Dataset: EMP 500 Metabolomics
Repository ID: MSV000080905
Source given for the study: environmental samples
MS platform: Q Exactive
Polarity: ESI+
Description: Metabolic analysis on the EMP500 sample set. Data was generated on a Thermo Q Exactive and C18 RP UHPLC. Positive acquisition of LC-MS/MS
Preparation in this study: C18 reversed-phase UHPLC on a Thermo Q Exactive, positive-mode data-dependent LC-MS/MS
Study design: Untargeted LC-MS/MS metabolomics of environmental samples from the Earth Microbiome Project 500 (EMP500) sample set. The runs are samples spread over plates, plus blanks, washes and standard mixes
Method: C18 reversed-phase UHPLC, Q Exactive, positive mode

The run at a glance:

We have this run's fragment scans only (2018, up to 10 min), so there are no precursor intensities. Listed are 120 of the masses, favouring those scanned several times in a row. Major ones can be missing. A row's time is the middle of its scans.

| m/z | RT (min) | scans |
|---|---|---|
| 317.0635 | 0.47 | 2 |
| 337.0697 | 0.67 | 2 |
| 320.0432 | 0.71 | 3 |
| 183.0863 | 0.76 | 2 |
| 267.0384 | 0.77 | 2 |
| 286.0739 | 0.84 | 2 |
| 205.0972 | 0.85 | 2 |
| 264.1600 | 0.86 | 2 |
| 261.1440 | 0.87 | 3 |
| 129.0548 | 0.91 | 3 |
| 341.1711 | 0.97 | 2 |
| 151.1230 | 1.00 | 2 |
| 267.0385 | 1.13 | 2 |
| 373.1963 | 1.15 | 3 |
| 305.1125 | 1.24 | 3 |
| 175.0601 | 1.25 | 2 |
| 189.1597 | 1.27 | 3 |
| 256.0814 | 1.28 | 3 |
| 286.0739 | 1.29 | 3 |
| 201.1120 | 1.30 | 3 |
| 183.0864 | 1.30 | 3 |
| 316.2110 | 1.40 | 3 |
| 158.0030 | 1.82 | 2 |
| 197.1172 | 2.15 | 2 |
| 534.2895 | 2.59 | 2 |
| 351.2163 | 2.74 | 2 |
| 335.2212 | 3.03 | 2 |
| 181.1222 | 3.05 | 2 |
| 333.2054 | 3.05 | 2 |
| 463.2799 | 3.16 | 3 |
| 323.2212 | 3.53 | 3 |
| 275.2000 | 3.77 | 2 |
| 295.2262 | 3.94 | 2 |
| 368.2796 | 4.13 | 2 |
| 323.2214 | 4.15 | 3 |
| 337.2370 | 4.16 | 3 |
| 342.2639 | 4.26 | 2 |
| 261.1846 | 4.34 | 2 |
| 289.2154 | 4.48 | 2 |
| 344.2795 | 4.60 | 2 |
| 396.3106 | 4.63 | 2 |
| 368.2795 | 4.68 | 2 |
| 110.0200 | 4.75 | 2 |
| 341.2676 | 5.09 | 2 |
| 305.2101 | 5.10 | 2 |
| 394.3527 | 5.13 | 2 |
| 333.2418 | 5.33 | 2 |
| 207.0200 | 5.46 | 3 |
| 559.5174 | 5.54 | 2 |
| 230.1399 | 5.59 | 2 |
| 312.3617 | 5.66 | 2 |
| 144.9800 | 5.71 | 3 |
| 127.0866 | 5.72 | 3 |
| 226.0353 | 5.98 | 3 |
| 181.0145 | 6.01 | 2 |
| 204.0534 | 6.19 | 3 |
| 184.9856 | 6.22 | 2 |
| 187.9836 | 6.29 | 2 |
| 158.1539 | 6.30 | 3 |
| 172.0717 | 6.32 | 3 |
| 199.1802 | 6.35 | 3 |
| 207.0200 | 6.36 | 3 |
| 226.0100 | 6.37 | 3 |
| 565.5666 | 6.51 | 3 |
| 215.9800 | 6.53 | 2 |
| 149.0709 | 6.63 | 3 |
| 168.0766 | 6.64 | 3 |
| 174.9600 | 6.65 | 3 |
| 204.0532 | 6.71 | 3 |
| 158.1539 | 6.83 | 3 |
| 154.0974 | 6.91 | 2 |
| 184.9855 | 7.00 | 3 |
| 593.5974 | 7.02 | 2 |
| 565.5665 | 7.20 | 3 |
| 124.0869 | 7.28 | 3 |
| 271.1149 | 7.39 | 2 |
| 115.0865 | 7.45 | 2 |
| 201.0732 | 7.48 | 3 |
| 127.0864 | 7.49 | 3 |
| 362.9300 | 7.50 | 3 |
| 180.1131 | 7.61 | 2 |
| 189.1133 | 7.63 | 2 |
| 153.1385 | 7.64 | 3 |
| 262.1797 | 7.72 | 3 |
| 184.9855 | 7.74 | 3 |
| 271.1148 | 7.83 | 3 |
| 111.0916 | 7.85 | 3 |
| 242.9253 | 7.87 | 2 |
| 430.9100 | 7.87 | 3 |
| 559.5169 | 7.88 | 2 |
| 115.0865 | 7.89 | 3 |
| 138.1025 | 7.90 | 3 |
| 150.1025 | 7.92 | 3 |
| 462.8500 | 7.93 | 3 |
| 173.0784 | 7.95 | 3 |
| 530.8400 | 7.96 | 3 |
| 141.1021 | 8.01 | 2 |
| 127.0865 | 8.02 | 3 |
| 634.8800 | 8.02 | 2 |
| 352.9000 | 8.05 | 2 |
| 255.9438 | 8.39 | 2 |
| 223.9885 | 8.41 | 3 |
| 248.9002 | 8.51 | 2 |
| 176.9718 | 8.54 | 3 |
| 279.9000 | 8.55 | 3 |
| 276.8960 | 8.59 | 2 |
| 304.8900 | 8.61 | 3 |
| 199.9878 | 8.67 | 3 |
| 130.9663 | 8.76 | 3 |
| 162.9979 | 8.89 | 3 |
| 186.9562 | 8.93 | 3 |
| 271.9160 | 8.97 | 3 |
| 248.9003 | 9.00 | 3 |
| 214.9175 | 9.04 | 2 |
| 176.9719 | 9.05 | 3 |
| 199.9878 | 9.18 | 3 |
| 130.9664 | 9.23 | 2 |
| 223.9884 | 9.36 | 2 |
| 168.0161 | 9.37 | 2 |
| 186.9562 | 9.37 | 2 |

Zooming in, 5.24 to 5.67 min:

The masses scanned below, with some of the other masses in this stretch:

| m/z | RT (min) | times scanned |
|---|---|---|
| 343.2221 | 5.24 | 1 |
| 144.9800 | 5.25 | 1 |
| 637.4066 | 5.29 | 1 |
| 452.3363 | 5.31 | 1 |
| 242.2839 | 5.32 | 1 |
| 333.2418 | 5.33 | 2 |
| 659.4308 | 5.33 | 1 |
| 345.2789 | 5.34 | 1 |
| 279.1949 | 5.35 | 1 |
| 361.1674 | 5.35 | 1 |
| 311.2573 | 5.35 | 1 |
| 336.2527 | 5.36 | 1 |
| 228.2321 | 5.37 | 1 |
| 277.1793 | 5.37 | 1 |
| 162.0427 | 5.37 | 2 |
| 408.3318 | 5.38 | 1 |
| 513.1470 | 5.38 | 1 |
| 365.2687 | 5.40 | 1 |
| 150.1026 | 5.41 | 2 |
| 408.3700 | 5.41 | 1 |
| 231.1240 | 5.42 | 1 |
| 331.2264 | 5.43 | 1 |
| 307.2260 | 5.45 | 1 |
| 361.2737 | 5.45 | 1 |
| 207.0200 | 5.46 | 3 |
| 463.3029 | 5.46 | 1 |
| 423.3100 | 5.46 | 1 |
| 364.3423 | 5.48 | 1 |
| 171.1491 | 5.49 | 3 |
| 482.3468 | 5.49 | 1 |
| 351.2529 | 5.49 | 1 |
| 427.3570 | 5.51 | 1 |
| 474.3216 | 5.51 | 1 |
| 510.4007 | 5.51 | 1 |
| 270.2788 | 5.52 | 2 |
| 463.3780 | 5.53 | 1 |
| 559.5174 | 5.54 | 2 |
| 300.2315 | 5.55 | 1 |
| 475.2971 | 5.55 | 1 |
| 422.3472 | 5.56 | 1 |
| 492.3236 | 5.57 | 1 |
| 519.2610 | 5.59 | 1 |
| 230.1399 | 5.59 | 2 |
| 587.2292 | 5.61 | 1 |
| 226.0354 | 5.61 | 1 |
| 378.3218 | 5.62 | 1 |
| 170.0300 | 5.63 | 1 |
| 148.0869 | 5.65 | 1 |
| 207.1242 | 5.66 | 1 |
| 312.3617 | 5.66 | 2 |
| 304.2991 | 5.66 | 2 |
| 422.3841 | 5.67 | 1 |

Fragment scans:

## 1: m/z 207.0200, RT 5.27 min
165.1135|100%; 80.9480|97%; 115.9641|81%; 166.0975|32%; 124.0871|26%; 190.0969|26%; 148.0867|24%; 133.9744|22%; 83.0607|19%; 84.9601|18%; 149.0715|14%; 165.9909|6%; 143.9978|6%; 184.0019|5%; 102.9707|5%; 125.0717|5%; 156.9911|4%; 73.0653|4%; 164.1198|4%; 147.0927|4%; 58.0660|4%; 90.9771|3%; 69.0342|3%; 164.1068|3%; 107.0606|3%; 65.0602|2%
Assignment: Unassigned.

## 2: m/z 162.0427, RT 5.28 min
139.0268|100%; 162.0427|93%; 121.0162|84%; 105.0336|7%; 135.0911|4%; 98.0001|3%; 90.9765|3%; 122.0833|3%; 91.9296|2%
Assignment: Reads as calcium adduct ion (CaC2H10N4O2+).

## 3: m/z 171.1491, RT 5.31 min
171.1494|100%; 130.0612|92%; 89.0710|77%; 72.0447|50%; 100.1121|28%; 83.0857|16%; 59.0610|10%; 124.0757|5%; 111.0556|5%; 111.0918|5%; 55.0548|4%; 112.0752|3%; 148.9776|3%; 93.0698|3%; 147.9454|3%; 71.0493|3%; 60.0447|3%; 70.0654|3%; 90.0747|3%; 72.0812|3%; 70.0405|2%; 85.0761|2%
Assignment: C9H19N2O+; most likely C9H18N2O as [M+H]+. No structure assigned.
Candidates for C9H18N2O [M+H]+, with the chance of each: 3-amino-N-cyclohexylpropanamide, NCCC(=O)NC1CCCCC1 0.21; 3-amino-N-(1-methylcyclopentyl)propanamide, CC1(NC(=O)CCN)CCCC1 0.05; 2-amino-N-cyclohexylpropanamide, CC(N)C(=O)NC1CCCCC1 0.03; 3-Cyclohexyl-1,1-dimethylurea, CN(C)C(=O)NC1CCCCC1 0.03; something else 0.68

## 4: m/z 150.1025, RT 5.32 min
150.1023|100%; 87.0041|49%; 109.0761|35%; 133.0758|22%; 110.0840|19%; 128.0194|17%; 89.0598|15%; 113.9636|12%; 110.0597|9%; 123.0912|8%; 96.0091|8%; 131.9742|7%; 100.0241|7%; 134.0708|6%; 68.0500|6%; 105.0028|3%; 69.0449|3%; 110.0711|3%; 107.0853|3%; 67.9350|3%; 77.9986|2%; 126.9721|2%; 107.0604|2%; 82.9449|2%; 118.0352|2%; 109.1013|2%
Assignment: Neutral losses: NH3 to 133.0758, HCN to 123.0912. Ion formula C8H12N3+; adduct and structure open.

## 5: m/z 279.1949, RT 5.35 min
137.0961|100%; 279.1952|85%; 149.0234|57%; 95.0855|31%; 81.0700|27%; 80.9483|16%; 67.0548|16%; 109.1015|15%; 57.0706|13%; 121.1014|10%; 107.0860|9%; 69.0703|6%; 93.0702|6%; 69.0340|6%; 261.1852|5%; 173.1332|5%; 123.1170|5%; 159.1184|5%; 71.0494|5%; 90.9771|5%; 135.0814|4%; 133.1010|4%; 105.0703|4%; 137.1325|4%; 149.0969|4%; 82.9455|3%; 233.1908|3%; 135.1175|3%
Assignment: Ion formula C17H27O3+; adduct and structure open.

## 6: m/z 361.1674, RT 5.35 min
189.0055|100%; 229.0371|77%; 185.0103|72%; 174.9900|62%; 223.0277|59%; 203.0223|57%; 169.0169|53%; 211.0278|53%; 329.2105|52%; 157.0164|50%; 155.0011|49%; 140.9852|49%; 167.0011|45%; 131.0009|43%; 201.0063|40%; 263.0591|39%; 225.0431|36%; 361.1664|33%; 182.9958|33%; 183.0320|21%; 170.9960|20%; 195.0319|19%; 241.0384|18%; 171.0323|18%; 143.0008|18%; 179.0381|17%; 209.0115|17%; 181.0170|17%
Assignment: Reads as nickel adduct ion (NiC17H35O2S+).

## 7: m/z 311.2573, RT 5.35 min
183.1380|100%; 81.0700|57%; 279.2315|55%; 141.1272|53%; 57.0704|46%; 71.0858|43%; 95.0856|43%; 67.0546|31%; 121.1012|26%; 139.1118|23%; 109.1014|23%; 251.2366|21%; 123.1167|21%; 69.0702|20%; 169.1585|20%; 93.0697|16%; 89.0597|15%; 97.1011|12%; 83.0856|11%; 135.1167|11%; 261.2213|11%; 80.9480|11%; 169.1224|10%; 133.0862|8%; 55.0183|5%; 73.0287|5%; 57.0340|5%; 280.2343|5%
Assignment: Neutral losses: CH4O to 279.2315, C2H4O2 to 251.2366. C19H35O3+; most likely C19H34O3 as [M+H]+. No structure assigned.

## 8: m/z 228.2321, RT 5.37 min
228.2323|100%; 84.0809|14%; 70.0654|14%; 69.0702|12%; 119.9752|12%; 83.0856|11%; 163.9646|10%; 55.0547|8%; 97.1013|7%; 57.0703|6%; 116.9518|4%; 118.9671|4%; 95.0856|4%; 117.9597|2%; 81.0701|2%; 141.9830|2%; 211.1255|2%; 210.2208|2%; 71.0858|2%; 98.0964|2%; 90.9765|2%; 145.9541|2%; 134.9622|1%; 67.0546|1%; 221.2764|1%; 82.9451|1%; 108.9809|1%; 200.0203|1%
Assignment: Neutral losses: H2O to 210.2208. C14H30NO+; most likely C14H29NO as [M+H]+. No structure assigned.

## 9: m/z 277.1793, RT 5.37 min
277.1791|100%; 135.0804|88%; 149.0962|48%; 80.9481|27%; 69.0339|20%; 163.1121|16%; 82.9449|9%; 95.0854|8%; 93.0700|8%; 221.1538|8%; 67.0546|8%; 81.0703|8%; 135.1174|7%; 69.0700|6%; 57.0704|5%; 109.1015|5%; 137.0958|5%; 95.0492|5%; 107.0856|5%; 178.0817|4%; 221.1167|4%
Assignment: Ion formula C17H25O3+; adduct and structure open.
Candidates for C17H24O3 [M+H]+, with the chance of each: C=CCC1=C(C)C(OC(=O)C2C(C)(C)C2(C)C)CC1=O 0.16; something else 0.84

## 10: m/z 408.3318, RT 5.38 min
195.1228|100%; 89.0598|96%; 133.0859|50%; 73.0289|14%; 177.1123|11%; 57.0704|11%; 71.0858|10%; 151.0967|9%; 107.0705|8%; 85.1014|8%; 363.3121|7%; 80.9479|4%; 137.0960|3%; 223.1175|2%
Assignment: Tentatively 2-[2-[2-(2-dodecoxyethoxy)ethoxy]ethoxy]ethyl formate, CCCCCCCCCCCCOCCOCCOCCOCCOC=O or a related isomer (C21H42O6, [M+NH4]+). Likely class: Carboxylic acids and derivatives.

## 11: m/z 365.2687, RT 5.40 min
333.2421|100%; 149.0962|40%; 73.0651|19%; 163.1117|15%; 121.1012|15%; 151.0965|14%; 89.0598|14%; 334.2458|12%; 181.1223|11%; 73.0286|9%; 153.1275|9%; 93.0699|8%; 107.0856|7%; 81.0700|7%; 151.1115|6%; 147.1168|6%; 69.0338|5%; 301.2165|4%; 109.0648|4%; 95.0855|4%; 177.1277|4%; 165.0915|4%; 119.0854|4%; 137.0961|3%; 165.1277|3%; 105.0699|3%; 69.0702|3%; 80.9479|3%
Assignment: Neutral losses: CH4O to 333.2421. C22H37O4+; most likely C22H36O4 as [M+H]+. No structure assigned.

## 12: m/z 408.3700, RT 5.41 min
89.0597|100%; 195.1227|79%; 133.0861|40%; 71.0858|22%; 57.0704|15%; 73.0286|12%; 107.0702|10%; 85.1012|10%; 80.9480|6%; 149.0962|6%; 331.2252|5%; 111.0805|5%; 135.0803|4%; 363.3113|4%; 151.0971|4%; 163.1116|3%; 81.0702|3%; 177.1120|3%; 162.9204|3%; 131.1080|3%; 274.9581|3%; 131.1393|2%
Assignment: Tentatively 2-[2-[2-(2-tetradecoxyethoxy)ethoxy]ethoxy]ethanol, CCCCCCCCCCCCCCOCCOCCOCCOCCO or a related isomer (C22H46O5, [M+NH4]+). Likely class: Organooxygen compounds.

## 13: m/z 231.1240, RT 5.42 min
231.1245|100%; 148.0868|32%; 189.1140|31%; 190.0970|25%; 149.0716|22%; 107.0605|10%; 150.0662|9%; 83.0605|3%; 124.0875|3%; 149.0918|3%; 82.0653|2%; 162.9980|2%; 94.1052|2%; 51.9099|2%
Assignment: Ion formula C12H15N4O+; adduct and structure open.

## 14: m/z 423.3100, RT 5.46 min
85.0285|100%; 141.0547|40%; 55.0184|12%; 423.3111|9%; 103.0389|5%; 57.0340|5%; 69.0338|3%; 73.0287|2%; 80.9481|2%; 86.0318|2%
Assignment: Ion formula probably C25H43O5+.

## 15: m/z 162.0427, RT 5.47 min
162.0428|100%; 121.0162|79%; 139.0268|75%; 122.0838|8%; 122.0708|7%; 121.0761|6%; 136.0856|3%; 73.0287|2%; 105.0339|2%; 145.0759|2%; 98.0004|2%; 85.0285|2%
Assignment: Reads as calcium adduct ion (CaC2H10N4O2+).

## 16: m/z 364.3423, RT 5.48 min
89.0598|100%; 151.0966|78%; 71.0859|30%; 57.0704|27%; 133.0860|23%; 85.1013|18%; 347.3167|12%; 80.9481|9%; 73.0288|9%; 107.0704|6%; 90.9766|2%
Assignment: Neutral losses: NH3 to 347.3167. Likely 2-[2-(2-tetradecoxyethoxy)ethoxy]ethanol, CCCCCCCCCCCCCCOCCOCCOCCO or a close isomer (C20H42O4, [M+NH4]+). Likely class: Organooxygen compounds.

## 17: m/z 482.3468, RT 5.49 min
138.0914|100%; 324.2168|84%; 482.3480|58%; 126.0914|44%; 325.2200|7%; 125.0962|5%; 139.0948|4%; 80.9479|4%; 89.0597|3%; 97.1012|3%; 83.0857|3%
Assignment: Ion formula probably C27H48NO6+. This ion alone may not settle the call.

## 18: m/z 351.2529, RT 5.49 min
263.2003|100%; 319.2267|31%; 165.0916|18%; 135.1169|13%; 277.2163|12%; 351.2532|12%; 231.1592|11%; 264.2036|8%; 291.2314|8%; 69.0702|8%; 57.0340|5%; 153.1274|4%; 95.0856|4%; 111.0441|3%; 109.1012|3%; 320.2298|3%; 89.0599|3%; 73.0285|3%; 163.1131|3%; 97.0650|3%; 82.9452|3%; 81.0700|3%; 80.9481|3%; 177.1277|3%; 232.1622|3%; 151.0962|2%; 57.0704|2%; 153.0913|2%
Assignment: Neutral losses: CH4O to 319.2267. C21H35O4+; most likely C21H34O4 as [M+H]+. No structure assigned.

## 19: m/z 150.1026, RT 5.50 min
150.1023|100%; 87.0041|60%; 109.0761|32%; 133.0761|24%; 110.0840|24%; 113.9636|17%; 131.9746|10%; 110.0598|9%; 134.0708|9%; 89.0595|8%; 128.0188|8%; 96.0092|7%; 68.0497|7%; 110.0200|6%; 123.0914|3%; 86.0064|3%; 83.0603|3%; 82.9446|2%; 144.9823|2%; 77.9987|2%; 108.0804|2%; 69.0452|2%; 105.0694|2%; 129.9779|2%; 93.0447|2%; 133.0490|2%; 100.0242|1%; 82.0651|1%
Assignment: Neutral losses: NH3 to 133.0761. Ion formula C8H12N3+; adduct and structure open. A better scan would help confirm this.

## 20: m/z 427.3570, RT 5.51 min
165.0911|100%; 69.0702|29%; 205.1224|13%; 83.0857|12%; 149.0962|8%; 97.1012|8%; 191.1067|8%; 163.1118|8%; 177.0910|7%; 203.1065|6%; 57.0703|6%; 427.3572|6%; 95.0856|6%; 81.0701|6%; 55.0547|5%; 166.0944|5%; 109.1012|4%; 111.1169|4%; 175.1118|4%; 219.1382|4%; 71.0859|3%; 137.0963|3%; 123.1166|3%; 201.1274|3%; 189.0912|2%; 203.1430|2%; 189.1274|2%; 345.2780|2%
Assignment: C29H47O2+; most likely C29H46O2 as [M+H]+. No structure assigned. Likely class: Prenol lipids.
Candidates for C29H46O2 [M+H]+, with the chance of each: CC(C)=CCCC(C)=CCCC(C)CCCC1(C)CCc2c(C)c(O)c(C)c(C)c2O1 0.49; something else 0.51

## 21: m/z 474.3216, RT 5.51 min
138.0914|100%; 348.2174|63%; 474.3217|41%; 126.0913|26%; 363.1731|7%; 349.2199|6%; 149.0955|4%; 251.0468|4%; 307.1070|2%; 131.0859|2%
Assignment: Ranked ion formulas (unconfirmed): C28H44NO5+, score 0.79.

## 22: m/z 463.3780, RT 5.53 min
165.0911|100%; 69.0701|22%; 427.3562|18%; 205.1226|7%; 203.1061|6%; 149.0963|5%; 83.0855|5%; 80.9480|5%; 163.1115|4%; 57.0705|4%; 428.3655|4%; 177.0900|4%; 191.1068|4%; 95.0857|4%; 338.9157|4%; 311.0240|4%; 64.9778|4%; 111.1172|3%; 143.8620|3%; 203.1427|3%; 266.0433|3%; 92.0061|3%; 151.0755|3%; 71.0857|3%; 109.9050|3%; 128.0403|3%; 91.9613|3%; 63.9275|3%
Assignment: Neutral losses: 2 H2O to 427.3562. Tentatively Cc1c(C)c2c(c(C)c1O)CCC(C)(CCCC(C)CCCC(C)(O)CCCC(C)(C)O)O2 or a related isomer (C29H50O4, [M+H]+). Likely class: Prenol lipids.
Candidates for C29H50O4 [M+H]+, with the chance of each: Cc1c(C)c2c(c(C)c1O)CCC(C)(CCCC(C)CCCC(C)(O)CCCC(C)(C)O)O2 0.14; Cc1c(C)c2c(c(C)c1O)CCC(C)(CCCC(C)CC(O)CC(C)CCCC(C)(C)O)O2 0.05; something else 0.81

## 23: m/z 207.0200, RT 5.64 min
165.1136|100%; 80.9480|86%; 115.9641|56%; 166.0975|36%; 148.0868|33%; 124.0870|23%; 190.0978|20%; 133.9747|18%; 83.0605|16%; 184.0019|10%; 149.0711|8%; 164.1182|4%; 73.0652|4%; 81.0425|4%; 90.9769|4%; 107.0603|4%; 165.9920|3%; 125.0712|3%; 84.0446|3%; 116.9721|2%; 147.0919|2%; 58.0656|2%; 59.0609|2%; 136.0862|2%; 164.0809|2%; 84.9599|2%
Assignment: Unassigned.

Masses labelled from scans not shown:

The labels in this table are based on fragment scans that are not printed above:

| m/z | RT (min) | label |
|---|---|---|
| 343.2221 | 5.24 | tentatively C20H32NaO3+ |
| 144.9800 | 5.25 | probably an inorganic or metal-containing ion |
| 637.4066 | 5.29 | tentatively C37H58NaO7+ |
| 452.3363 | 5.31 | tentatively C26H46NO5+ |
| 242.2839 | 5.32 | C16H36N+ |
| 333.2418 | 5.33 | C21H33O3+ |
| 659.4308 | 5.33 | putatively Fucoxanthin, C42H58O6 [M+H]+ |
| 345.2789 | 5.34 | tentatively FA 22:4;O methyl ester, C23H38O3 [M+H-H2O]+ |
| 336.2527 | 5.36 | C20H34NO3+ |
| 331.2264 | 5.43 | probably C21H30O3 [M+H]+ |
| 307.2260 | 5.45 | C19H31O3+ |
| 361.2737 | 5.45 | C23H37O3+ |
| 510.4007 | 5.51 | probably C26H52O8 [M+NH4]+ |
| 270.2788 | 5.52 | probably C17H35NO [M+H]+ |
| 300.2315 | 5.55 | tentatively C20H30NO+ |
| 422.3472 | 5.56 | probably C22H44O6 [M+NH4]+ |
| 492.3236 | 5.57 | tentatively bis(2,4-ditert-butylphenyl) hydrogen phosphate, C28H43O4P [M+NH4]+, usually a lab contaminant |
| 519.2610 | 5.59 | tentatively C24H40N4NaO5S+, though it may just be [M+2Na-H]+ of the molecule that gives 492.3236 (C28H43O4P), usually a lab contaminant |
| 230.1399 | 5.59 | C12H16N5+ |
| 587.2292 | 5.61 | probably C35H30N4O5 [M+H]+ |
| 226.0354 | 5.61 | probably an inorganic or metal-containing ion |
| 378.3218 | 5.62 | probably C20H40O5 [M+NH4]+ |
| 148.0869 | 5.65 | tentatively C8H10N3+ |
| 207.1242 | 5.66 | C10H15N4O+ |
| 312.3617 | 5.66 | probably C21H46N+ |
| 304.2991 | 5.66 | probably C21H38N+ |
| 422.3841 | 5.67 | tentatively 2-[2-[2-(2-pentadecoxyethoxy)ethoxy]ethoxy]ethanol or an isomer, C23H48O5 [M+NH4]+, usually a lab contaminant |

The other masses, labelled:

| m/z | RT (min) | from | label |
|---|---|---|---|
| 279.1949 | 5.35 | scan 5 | C17H27O3+ |
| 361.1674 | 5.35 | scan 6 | probably a nickel adduct ion |
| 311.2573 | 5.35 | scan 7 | probably C19H34O3 [M+H]+ |
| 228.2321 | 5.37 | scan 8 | probably C14H29NO [M+H]+ |
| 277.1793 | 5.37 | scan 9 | C17H25O3+ |
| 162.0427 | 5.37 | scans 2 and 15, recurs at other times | probably a calcium adduct ion (perhaps background, or a peak's tail) |
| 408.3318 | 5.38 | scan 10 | tentatively 2-[2-[2-(2-dodecoxyethoxy)ethoxy]ethoxy]ethyl formate or an isomer, C21H42O6 [M+NH4]+, usually a lab contaminant |
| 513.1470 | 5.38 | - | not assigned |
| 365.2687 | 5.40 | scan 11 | probably C22H36O4 [M+H]+ |
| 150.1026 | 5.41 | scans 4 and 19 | probably C8H12N3+ |
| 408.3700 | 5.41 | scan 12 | tentatively 2-[2-[2-(2-tetradecoxyethoxy)ethoxy]ethoxy]ethanol or an isomer, C22H46O5 [M+NH4]+, usually a lab contaminant |
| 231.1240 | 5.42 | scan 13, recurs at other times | C12H15N4O+ (perhaps background, or a peak's tail) |
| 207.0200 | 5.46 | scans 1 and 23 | not assigned |
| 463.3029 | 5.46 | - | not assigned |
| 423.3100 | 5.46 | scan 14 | tentatively C25H43O5+ |
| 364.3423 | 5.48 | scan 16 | likely 2-[2-(2-tetradecoxyethoxy)ethoxy]ethanol or an isomer, C20H42O4 [M+NH4]+, usually a lab contaminant |
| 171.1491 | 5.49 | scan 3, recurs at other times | probably C9H18N2O [M+H]+ (perhaps background, or a peak's tail) |
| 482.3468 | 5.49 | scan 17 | tentatively C27H48NO6+ |
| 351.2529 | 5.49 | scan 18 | probably C21H34O4 [M+H]+ |
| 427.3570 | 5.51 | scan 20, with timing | probably [M+H-2H2O]+ of the molecule that gives 463.3780 (C29H50O4) |
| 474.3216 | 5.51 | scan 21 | not assigned |
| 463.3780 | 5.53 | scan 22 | tentatively Cc1c(C)c2c(c(C)c1O)CCC(C)(CCCC(C)CCCC(C)(O)CCCC(C)(C)O)O2 or an isomer, C29H50O4 [M+H]+ |
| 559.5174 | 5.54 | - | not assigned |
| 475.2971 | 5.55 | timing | probably [M+H]+ of the molecule that gives 492.3236 (C28H43O4P), usually a lab contaminant |
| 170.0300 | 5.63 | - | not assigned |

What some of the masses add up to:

- At 5.53 min, 2 masses probably come from one molecule, tentatively Cc1c(C)c2c(c(C)c1O)CCC(C)(CCCC(C)CCCC(C)(O)CCCC(C)(C)O)O2 or an isomer (C29H50O4): 463.3780 [M+H]+ and 427.3570 [M+H-2H2O]+.
- At 5.57 min, 2 masses probably come from one molecule, tentatively bis(2,4-ditert-butylphenyl) hydrogen phosphate (C28H43O4P), usually a lab contaminant: 492.3236 [M+NH4]+ and 475.2971 [M+H]+.